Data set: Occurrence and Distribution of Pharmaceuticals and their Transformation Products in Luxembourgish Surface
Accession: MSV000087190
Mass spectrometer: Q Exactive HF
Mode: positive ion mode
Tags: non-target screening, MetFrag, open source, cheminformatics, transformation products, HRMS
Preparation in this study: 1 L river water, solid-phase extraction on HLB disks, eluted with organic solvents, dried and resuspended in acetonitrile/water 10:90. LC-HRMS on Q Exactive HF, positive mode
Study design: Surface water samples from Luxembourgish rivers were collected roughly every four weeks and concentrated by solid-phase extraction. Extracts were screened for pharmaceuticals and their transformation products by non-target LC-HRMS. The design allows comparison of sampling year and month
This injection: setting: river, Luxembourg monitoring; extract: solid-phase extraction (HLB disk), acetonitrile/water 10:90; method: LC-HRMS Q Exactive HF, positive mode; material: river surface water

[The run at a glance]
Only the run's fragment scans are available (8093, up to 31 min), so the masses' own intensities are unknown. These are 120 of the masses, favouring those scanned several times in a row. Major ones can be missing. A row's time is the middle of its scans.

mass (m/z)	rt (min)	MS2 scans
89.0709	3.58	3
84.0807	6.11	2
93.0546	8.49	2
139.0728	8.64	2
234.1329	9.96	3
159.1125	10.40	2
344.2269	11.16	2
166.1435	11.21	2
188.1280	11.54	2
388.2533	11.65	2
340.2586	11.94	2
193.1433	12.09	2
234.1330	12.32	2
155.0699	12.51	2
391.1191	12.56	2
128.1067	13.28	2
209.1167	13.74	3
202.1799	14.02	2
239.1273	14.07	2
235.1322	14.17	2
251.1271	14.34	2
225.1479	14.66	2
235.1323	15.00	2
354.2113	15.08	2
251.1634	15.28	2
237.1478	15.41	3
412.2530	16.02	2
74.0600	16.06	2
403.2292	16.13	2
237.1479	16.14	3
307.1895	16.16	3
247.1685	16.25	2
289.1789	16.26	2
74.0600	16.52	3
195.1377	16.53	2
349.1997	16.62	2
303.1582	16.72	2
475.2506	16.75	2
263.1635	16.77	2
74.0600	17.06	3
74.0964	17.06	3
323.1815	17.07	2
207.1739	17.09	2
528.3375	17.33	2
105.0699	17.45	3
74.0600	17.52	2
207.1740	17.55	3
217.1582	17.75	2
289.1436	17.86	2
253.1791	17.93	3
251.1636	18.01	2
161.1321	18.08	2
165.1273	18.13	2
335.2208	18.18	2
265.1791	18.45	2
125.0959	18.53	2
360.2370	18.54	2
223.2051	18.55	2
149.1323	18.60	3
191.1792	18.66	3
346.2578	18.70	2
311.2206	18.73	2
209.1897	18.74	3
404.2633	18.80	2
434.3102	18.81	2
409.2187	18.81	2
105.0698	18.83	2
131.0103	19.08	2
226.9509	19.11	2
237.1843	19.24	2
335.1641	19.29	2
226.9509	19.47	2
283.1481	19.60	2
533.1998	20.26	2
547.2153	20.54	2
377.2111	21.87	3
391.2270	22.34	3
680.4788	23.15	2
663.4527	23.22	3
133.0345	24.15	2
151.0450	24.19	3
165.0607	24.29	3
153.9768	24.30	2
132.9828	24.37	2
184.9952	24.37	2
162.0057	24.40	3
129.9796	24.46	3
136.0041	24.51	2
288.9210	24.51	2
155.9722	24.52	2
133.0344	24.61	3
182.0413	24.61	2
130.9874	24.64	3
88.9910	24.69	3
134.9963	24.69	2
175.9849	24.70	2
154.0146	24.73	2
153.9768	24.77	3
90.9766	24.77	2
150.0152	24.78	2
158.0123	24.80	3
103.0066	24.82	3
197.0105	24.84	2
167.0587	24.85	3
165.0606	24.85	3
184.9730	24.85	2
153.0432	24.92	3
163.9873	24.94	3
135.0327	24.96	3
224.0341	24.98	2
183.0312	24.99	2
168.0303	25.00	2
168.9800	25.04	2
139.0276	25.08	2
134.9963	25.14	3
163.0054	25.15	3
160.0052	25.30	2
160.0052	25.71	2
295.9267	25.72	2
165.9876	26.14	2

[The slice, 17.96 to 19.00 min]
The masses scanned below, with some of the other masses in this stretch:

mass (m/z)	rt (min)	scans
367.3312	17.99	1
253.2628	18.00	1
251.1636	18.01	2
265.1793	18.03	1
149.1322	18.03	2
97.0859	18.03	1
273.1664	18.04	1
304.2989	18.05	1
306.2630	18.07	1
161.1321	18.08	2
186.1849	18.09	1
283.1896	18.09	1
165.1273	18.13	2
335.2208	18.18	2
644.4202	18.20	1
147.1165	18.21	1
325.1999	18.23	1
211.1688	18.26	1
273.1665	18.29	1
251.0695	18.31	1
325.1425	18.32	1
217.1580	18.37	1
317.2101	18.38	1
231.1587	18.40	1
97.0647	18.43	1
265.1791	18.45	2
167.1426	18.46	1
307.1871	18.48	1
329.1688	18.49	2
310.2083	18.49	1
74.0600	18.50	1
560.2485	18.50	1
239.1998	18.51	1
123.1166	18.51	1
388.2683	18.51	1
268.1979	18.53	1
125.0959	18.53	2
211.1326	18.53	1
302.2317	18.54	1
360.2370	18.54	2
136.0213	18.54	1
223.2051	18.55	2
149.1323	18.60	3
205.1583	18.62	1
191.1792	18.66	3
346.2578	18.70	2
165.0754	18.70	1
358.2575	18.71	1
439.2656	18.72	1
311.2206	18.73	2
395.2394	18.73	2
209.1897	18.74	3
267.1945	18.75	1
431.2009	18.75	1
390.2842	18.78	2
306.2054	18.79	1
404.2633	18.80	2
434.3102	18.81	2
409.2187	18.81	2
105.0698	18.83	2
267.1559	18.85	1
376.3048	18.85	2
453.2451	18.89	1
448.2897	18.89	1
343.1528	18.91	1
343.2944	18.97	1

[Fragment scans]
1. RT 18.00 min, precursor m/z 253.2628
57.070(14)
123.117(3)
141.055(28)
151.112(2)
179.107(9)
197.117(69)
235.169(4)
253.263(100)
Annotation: By mass alone: 57.070 C4H9+.

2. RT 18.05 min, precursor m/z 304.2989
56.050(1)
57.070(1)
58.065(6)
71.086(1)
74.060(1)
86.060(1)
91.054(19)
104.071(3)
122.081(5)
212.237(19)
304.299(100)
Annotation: Benzododecinium, CCCCCCCCCCCC[N+](C)(C)Cc1ccccc1 or a close isomer (C21H38N, [M]+).
Fragment ions:
  304.299 C21H38N+ (precursor)
  212.237 C14H30N+ loss of C7H8
  91.054 C7H7+
  71.086 C5H11+
  58.065 C3H8N+
  57.070 C4H9+
  56.050 C3H6N+

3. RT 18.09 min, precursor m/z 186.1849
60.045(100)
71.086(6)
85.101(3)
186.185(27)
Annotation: Ion C11H24NO+, likely [M+H]+ of C11H23NO; structure open.
Fragment ions:
  186.185 C11H24NO+ (precursor)
  71.086 C5H11+ loss of C6H13NO
  60.045 C2H6NO+ loss of C9H18

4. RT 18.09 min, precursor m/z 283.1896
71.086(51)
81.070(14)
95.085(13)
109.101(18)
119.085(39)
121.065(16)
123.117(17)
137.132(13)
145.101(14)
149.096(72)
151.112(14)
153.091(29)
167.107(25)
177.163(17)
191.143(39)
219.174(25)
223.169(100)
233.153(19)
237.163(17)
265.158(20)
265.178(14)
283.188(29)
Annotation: Ion formula probably C16H27O4+. This ion alone may not settle the call.
Fragment ions:
  283.188 C16H27O4+ (precursor)
  233.153 C15H21O2+
  223.169 C14H23O2+ loss of C2H4O2
  219.174 C15H23O+ loss of CH2O2 + H2O
  191.143 C13H19O+ loss of C3H8O3
  177.163 C13H21+ loss of C3H6O4
  167.107 C10H15O2+ loss of C6H12O2
  153.091 C9H13O2+ loss of C7H14O2
  151.112 C10H15O+ loss of C6H12O3
  149.096 C10H13O+ loss of C6H14O3
  145.101 C11H13+
  137.132 C10H17+ loss of C6H10O4
  123.117 C9H15+ loss of C7H12O4
  121.065 C8H9O+ loss of C8H18O3
  119.085 C9H11+ loss of C7H16O4
  109.101 C8H13+ loss of C8H14O4
  95.085 C7H11+ loss of C9H16O4
  81.070 C6H9+
  71.086 C5H11+

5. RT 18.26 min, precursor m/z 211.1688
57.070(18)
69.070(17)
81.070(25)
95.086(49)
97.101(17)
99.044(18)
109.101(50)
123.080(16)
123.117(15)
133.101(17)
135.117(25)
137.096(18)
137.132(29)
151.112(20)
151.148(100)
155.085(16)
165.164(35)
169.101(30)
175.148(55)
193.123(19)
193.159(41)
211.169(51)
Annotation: Ion formula C13H23O2+; adduct and structure open.
Fragment ions:
  211.169 C13H23O2+ (precursor)
  193.159 C13H21O+ loss of H2O
  175.148 C13H19+ loss of 2 H2O
  165.164 C12H21+ loss of CH2O2
  151.148 C11H19+ loss of C2H4O2
  151.112 C10H15O+ loss of C3H8O
  137.132 C10H17+ loss of C3H6O2
  137.096 C9H13O+ loss of C4H10O
  135.117 C10H15+ loss of C3H8O2
  133.101 C10H13+
  123.117 C9H15+ loss of C4H8O2
  123.080 C8H11O+ loss of C5H12O
  109.101 C8H13+ loss of C5H10O2
  99.044 C5H7O2+ loss of C8H16
  97.101 C7H13+ loss of C6H10O2
  95.086 C7H11+ loss of C6H12O2
  81.070 C6H9+ loss of C7H14O2
  69.070 C5H9+ loss of C8H14O2
  57.070 C4H9+ loss of C9H14O2

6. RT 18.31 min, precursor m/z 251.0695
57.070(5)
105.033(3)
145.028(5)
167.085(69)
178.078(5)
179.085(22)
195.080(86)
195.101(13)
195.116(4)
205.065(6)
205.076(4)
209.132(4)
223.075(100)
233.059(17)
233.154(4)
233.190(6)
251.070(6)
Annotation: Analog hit: 1-Hydroxyanthraquinone | O=C1c2ccccc2C(=O)c2c(O)cccc21 | [M+H]+ | delta +26.0157 | +C2H2. Likely C16H10O3, observed as [M+H]+. Treat the relationship as a lead only.
Fragment ions:
  251.070 C16H11O3+ (precursor)
  233.059 C16H9O2+ loss of H2O
  223.075 C15H11O2+ loss of CO
  205.065 C15H9O+ loss of CH2O2
  195.080 C14H11O+ loss of C2O2
  179.085 C14H11+ loss of C2O3
  167.085 C13H11+ loss of C3O3
  105.033 C7H5O+ loss of C9H6O2

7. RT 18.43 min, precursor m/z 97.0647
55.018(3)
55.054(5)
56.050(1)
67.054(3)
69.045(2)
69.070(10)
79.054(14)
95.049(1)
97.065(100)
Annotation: Ion formula C6H9O+; adduct and structure open.
Fragment ions:
  97.065 C6H9O+ (precursor)
  79.054 C6H7+ loss of H2O
  69.070 C5H9+ loss of CO
  67.054 C5H7+ loss of CH2O
  55.054 C4H7+ loss of C2H2O
  55.018 C3H3O+ loss of C3H6

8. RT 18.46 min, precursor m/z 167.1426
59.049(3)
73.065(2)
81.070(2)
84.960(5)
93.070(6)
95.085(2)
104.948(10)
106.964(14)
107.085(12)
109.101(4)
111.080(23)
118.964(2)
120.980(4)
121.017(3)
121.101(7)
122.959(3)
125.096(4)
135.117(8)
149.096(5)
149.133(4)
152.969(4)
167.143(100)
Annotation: Ion C11H19O+, likely [M+H]+ of C11H18O; structure open.
Fragment ions:
  167.143 C11H19O+ (precursor)
  149.133 C11H17+ loss of H2O
  135.117 C10H15+ loss of CH4O
  125.096 C8H13O+ loss of C3H6
  121.101 C9H13+ loss of C2H6O
  111.080 C7H11O+ loss of C4H8
  109.101 C8H13+ loss of C3H6O
  107.085 C8H11+ loss of C3H8O
  95.085 C7H11+ loss of C4H8O
  93.070 C7H9+ loss of C4H10O
  81.070 C6H9+ loss of C5H10O
  73.065 C4H9O+ loss of C7H10
  59.049 C3H7O+ loss of C8H12

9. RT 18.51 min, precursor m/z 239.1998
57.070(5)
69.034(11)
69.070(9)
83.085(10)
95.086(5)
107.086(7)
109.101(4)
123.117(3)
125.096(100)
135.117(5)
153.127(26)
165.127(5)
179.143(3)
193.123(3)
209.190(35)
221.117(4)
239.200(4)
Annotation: Ion formula probably C15H27O2+.
Fragment ions:
  239.200 C15H27O2+ (precursor)
  209.190 C14H25O+ loss of CH2O
  165.127 C11H17O+ loss of C4H10O
  153.127 C10H17O+ loss of C5H10O
  135.117 C10H15+ loss of C5H12O2
  125.096 C8H13O+ loss of C7H14O
  107.086 C8H11+ loss of C7H16O2
  95.086 C7H11+ loss of C8H16O2
  83.085 C6H11+ loss of C9H16O2
  69.070 C5H9+ loss of C10H18O2
  69.034 C4H5O+ loss of C11H22O
  57.070 C4H9+ loss of C11H18O2

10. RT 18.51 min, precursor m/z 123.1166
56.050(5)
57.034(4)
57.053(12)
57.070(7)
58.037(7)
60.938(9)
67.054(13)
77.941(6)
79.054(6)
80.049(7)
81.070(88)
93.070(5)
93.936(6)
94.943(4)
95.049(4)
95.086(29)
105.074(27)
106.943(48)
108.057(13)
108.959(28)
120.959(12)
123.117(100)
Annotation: Ion formula C9H15+; adduct and structure open.

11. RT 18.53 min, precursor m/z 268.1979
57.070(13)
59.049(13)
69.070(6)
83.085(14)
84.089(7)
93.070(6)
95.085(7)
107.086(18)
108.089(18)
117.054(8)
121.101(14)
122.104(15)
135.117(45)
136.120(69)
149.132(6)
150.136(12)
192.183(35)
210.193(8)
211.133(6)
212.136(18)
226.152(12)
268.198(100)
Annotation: Mass differences fit C3H6 to 226.152, C4H8 to 212.136. By mass alone: 83.085 C6H11+, 69.070 C5H9+, 59.049 C3H7O+, 57.070 C4H9+.

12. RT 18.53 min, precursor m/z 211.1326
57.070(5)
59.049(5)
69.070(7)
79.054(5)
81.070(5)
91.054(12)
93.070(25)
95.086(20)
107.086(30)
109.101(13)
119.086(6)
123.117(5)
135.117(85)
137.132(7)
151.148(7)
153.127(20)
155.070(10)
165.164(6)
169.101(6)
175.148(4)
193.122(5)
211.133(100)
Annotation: Ion C12H19O3+, likely [M+H]+ of C12H18O3; structure open.
Fragment ions:
  211.133 C12H19O3+ (precursor)
  193.122 C12H17O2+ loss of H2O
  155.070 C8H11O3+ loss of C4H8
  153.127 C10H17O+ loss of C2H2O2
  137.132 C10H17+ loss of C2H2O3
  135.117 C10H15+ loss of C2H4O3
  123.117 C9H15+ loss of C3H4O3
  119.086 C9H11+ loss of C3H8O3
  109.101 C8H13+ loss of C4H6O3
  107.086 C8H11+ loss of C4H8O3
  95.086 C7H11+ loss of C5H8O3
  93.070 C7H9+ loss of C5H10O3
  91.054 C7H7+ loss of C5H12O3
  81.070 C6H9+ loss of C6H10O3
  79.054 C6H7+ loss of C6H12O3
  69.070 C5H9+ loss of C7H10O3
  59.049 C3H7O+ loss of C9H12O2
  57.070 C4H9+ loss of C8H10O3

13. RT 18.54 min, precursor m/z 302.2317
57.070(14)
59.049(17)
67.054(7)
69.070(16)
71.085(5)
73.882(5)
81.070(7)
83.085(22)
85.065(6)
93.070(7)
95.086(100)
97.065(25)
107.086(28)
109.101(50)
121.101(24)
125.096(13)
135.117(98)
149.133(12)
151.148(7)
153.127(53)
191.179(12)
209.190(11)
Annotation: Ion formula probably C16H32NO4+. This scan alone may not settle the call.
Fragment ions:
  209.190 C14H25O+ loss of C2H7NO3
  191.179 C14H23+
  153.127 C10H17O+ loss of C6H15NO3
  151.148 C11H19+ loss of C5H13NO4
  149.133 C11H17+
  135.117 C10H15+
  125.096 C8H13O+ loss of C8H19NO3
  121.101 C9H13+
  109.101 C8H13+ loss of C8H19NO4
  107.086 C8H11+
  97.065 C6H9O+
  95.086 C7H11+
  93.070 C7H9+
  85.065 C5H9O+
  83.085 C6H11+
  81.070 C6H9+
  71.085 C5H11+
  69.070 C5H9+
  67.054 C5H7+
  59.049 C3H7O+
  57.070 C4H9+

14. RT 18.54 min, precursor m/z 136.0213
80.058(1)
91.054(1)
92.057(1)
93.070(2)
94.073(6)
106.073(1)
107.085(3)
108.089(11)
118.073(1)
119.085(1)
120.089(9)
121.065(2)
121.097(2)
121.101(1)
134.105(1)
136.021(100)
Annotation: Unassigned.

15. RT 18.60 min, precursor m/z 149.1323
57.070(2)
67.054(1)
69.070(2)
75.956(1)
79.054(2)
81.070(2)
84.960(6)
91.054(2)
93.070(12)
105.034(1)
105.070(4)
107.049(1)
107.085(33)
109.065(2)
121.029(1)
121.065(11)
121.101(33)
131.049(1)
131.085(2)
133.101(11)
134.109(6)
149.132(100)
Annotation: Ion formula C11H17+; adduct and structure open.
Fragment ions:
  149.132 C11H17+ (precursor)
  134.109 C10H14+•
  133.101 C10H13+ loss of CH4
  121.101 C9H13+ loss of C2H4
  107.085 C8H11+ loss of C3H6
  105.070 C8H9+ loss of C3H8
  93.070 C7H9+ loss of C4H8
  91.054 C7H7+ loss of C4H10
  81.070 C6H9+ loss of C5H8
  79.054 C6H7+ loss of C5H10
  69.070 C5H9+ loss of C6H8
  67.054 C5H7+ loss of C6H10
  57.070 C4H9+ loss of C7H8

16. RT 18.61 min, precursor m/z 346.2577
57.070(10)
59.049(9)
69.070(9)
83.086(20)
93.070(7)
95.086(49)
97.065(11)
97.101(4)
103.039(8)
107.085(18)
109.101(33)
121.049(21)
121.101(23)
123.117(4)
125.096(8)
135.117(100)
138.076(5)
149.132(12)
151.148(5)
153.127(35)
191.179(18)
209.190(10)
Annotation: Ion C18H36NO5+, likely [M+NH4]+ of C18H32O5; structure open.
Fragment ions:
  209.190 C14H25O+ loss of C4H11NO4
  153.127 C10H17O+ loss of C8H19NO4
  151.148 C11H19+ loss of C7H17NO5
  149.132 C11H17+
  135.117 C10H15+
  125.096 C8H13O+
  121.101 C9H13+
  121.049 C4H9O4+
  109.101 C8H13+
  107.085 C8H11+
  103.039 C4H7O3+
  97.065 C6H9O+
  95.086 C7H11+
  93.070 C7H9+
  83.086 C6H11+
  69.070 C5H9+
  59.049 C3H7O+
  57.070 C4H9+

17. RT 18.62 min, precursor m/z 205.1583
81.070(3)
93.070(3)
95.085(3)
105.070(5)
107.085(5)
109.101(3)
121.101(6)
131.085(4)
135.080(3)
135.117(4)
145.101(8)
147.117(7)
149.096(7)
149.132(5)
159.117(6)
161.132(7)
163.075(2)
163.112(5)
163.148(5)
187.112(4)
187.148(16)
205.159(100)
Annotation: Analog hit: 5-hydroxyculmorin | CC1(C)C(O)CCC2(C)C3C(O)CC2(C)C(O)C31 | [M+H-2H2O]+ | delta -14.0157 | -CH2. That gives C14H21O+. The formula is firmer than the structure.
Fragment ions:
  205.159 C14H21O+ (precursor)
  187.148 C14H19+ loss of H2O
  163.148 C12H19+ loss of C2H2O
  163.112 C11H15O+ loss of C3H6
  161.132 C12H17+ loss of C2H4O
  159.117 C12H15+ loss of C2H6O
  149.132 C11H17+ loss of C3H4O
  149.096 C10H13O+ loss of C4H8
  147.117 C11H15+ loss of C3H6O
  145.101 C11H13+ loss of C3H8O
  135.117 C10H15+ loss of C4H6O
  135.080 C9H11O+ loss of C5H10
  131.085 C10H11+ loss of C4H10O
  121.101 C9H13+ loss of C5H8O
  109.101 C8H13+ loss of C6H8O
  107.085 C8H11+ loss of C6H10O
  105.070 C8H9+ loss of C6H12O
  95.085 C7H11+ loss of C7H10O
  93.070 C7H9+ loss of C7H12O
  81.070 C6H9+ loss of C8H12O

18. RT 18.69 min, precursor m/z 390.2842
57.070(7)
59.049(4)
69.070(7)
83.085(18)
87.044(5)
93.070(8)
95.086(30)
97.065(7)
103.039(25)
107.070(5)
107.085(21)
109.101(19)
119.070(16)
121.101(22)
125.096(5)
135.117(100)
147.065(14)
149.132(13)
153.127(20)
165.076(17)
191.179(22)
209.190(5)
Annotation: Ion C20H40NO6+, likely [M+NH4]+ of C20H36O6; structure open.
Fragment ions:
  209.190 C14H25O+ loss of C6H15NO5
  191.179 C14H23+
  165.076 C6H13O5+
  153.127 C10H17O+
  149.132 C11H17+
  147.065 C6H11O4+
  135.117 C10H15+
  125.096 C8H13O+
  121.101 C9H13+
  119.070 C5H11O3+
  109.101 C8H13+
  107.085 C8H11+
  107.070 C4H11O3+
  103.039 C4H7O3+
  97.065 C6H9O+
  95.086 C7H11+
  93.070 C7H9+
  87.044 C4H7O2+
  83.085 C6H11+
  69.070 C5H9+
  59.049 C3H7O+
  57.070 C4H9+

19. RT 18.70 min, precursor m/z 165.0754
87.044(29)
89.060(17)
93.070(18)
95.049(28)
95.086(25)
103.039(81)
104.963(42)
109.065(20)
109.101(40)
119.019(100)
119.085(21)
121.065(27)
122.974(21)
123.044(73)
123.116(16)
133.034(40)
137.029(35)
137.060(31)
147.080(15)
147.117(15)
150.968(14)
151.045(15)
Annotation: Ion C6H13O5+, likely [M+H]+ of C6H12O5; structure open.

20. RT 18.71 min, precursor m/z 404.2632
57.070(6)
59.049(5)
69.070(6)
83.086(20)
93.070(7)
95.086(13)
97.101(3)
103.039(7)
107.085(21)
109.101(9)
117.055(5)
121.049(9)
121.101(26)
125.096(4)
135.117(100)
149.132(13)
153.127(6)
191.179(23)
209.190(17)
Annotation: Ion C20H38NO7+, likely [M+NH4]+ of C20H34O7; structure open.
Fragment ions:
  209.190 C14H25O+ loss of C6H13NO6
  191.179 C14H23+
  153.127 C10H17O+
  149.132 C11H17+
  135.117 C10H15+
  125.096 C8H13O+
  121.101 C9H13+
  121.049 C4H9O4+
  117.055 C5H9O3+
  109.101 C8H13+
  107.085 C8H11+
  103.039 C4H7O3+
  95.086 C7H11+
  93.070 C7H9+
  83.086 C6H11+
  69.070 C5H9+
  59.049 C3H7O+
  57.070 C4H9+

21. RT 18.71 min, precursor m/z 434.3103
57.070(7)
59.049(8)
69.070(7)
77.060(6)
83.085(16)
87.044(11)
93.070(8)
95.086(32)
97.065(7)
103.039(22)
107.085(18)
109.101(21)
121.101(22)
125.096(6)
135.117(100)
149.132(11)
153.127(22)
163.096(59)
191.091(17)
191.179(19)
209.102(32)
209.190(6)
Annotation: Ion C22H44NO7+, likely [M+NH4]+ of C22H40O7; structure open.
Fragment ions:
  209.190 C14H25O+
  209.102 C8H17O6+
  191.179 C14H23+
  191.091 C8H15O5+
  163.096 C7H15O4+
  153.127 C10H17O+
  149.132 C11H17+
  135.117 C10H15+
  125.096 C8H13O+
  121.101 C9H13+
  109.101 C8H13+
  107.085 C8H11+
  103.039 C4H7O3+
  97.065 C6H9O+
  95.086 C7H11+
  93.070 C7H9+
  87.044 C4H7O2+
  83.085 C6H11+
  77.060 C3H9O2+
  69.070 C5H9+
  59.049 C3H7O+
  57.070 C4H9+

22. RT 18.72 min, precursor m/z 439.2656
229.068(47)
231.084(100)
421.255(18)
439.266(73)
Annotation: Ion formula probably C22H40NaO7+.
Fragment ions:
  439.266 C22H40NaO7+ (precursor)
  421.255 C22H38NaO6+ loss of H2O
  231.084 C8H16NaO6+
  229.068 C8H14NaO6+

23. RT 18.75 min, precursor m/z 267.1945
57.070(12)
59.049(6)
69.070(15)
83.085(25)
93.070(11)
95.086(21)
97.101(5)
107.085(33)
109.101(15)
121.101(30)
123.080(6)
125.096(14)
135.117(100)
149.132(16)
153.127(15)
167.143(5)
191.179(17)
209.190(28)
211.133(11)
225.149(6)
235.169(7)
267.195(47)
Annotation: Ion formula C16H27O3+; adduct and structure open.
Fragment ions:
  267.195 C16H27O3+ (precursor)
  235.169 C15H23O2+ loss of CH4O
  225.149 C13H21O3+ loss of C3H6
  211.133 C12H19O3+ loss of C4H8
  209.190 C14H25O+ loss of C2H2O2
  191.179 C14H23+ loss of C2H4O3
  167.143 C11H19O+ loss of C5H8O2
  153.127 C10H17O+ loss of C6H10O2
  149.132 C11H17+ loss of C5H10O3
  135.117 C10H15+ loss of C6H12O3
  125.096 C8H13O+ loss of C8H14O2
  123.080 C8H11O+ loss of C8H16O2
  121.101 C9H13+ loss of C7H14O3
  109.101 C8H13+ loss of C8H14O3
  107.085 C8H11+ loss of C8H16O3
  97.101 C7H13+ loss of C9H14O3
  95.086 C7H11+ loss of C9H16O3
  93.070 C7H9+ loss of C9H18O3
  83.085 C6H11+ loss of C10H16O3
  69.070 C5H9+ loss of C11H18O3
  59.049 C3H7O+
  57.070 C4H9+

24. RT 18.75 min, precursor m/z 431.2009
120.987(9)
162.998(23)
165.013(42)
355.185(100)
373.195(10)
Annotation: Appears at about the same time as scan 20, and the two masses fit one molecule, C20H34O7, as [M+NH4]+ there and [M+2Na-H]+ here. Going by this scan only: Formula candidates: C21H36O5PS+ 0.09.

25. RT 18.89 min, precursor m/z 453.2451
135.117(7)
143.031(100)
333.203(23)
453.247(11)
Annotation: Ion C22H38NaO8+, likely [M+Na]+ of C22H38O8; structure open. This ion alone may not settle the call.
Fragment ions:
  453.247 C22H38NaO8+ (precursor)
  333.203 C18H30NaO4+ loss of C4H8O4
  143.031 C4H8NaO4+
  135.117 C10H15+

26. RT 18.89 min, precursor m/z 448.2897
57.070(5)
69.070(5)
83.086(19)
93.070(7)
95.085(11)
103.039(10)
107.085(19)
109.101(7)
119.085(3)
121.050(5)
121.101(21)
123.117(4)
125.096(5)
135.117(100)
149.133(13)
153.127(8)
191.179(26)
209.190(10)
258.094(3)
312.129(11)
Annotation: Comes out with scan 25, and together they fit one molecule, C22H38O8, as [M+Na]+ there and [M+NH4]+ here. So this ion is probably C22H42NO8+.
Fragment ions:
  209.190 C14H25O+
  191.179 C14H23+
  153.127 C10H17O+
  149.133 C11H17+
  135.117 C10H15+
  125.096 C8H13O+
  121.101 C9H13+
  121.050 C4H9O4+
  109.101 C8H13+
  107.085 C8H11+
  103.039 C4H7O3+
  95.085 C7H11+
  93.070 C7H9+
  83.086 C6H11+
  69.070 C5H9+
  57.070 C4H9+

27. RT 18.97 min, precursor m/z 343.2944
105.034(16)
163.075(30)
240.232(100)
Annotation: Ion formula C19H39N2O3+; adduct and structure open.
Fragment ions:
  240.232 C15H30NO+ loss of C4H9NO2
  163.075 C10H11O2+
  105.034 C7H5O+

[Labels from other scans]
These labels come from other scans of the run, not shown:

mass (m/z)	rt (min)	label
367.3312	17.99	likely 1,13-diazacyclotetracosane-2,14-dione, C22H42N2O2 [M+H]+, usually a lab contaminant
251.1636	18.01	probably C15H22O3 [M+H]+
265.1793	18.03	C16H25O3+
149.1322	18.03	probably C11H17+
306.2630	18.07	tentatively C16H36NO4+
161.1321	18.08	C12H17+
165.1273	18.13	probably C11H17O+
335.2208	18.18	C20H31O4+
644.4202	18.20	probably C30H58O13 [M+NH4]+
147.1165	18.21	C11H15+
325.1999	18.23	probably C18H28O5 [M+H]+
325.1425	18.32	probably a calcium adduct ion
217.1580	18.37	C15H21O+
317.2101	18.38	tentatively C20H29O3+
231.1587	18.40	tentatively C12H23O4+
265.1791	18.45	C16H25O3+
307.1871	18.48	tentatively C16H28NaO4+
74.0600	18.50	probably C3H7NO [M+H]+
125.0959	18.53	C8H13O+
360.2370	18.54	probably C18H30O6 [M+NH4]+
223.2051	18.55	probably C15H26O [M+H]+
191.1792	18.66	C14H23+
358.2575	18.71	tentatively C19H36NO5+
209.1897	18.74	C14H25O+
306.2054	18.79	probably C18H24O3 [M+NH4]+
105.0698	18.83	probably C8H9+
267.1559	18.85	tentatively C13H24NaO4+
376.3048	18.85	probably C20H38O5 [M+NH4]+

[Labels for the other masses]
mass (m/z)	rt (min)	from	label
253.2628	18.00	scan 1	unlabelled
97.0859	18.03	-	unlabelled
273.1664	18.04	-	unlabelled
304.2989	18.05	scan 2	Benzododecinium or an isomer, C21H38N [M]+, usually a lab contaminant
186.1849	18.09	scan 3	probably C11H23NO [M+H]+
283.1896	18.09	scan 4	tentatively C16H27O4+
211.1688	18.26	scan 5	C13H23O2+
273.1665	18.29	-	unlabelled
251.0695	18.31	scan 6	probably C16H10O3 [M+H]+
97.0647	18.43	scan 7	C6H9O+
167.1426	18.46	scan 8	probably C11H18O [M+H]+
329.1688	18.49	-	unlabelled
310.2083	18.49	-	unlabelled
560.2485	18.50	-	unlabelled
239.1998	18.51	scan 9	tentatively C15H27O2+
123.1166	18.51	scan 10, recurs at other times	probably C9H15+ (perhaps background, or a peak's tail)
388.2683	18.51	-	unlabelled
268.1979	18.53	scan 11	unlabelled
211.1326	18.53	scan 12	probably C12H18O3 [M+H]+
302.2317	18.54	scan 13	tentatively C16H32NO4+
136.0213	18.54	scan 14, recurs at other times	unlabelled (perhaps background, or a peak's tail)
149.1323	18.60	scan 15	C11H17+
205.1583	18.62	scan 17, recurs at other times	C14H21O+ (perhaps background, or a peak's tail)
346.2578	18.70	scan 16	probably C18H32O5 [M+NH4]+
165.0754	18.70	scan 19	probably C6H12O5 [M+H]+
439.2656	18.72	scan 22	tentatively C22H40NaO7+
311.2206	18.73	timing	probably [M+H-H2O]+ of the molecule that gives 346.2578 (C18H32O5)
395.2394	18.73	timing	probably [M+Na]+ of the molecule that gives 390.2842 (C20H36O6)
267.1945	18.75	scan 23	C16H27O3+
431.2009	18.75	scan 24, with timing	probably [M+2Na-H]+ of the molecule that gives 404.2633 (C20H34O7)
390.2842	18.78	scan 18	probably C20H36O6 [M+NH4]+
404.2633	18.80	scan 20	probably C20H34O7 [M+NH4]+
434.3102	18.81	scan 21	probably C22H40O7 [M+NH4]+
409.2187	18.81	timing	probably [M+Na]+ of the molecule that gives 404.2633 (C20H34O7)
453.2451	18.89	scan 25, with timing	probably [M+Na]+ of the molecule that gives 448.2897 (C22H38O8)
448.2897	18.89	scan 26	probably C22H38O8 [M+NH4]+
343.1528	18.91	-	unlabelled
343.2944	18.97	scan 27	C19H39N2O3+

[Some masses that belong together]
- At 18.70 min, 2 masses probably come from one molecule, C18H32O5: 346.2578 [M+NH4]+ and 311.2206 [M+H-H2O]+.
- At 18.78 min, 2 masses probably come from one molecule, C20H36O6: 390.2842 [M+NH4]+ and 395.2394 [M+Na]+.
- At 18.80 min, 3 masses probably come from one molecule, C20H34O7: 404.2633 [M+NH4]+, 409.2187 [M+Na]+ and 431.2009 [M+2Na-H]+.
- At 18.89 min, 2 masses probably come from one molecule, C22H38O8: 448.2897 [M+NH4]+ and 453.2451 [M+Na]+.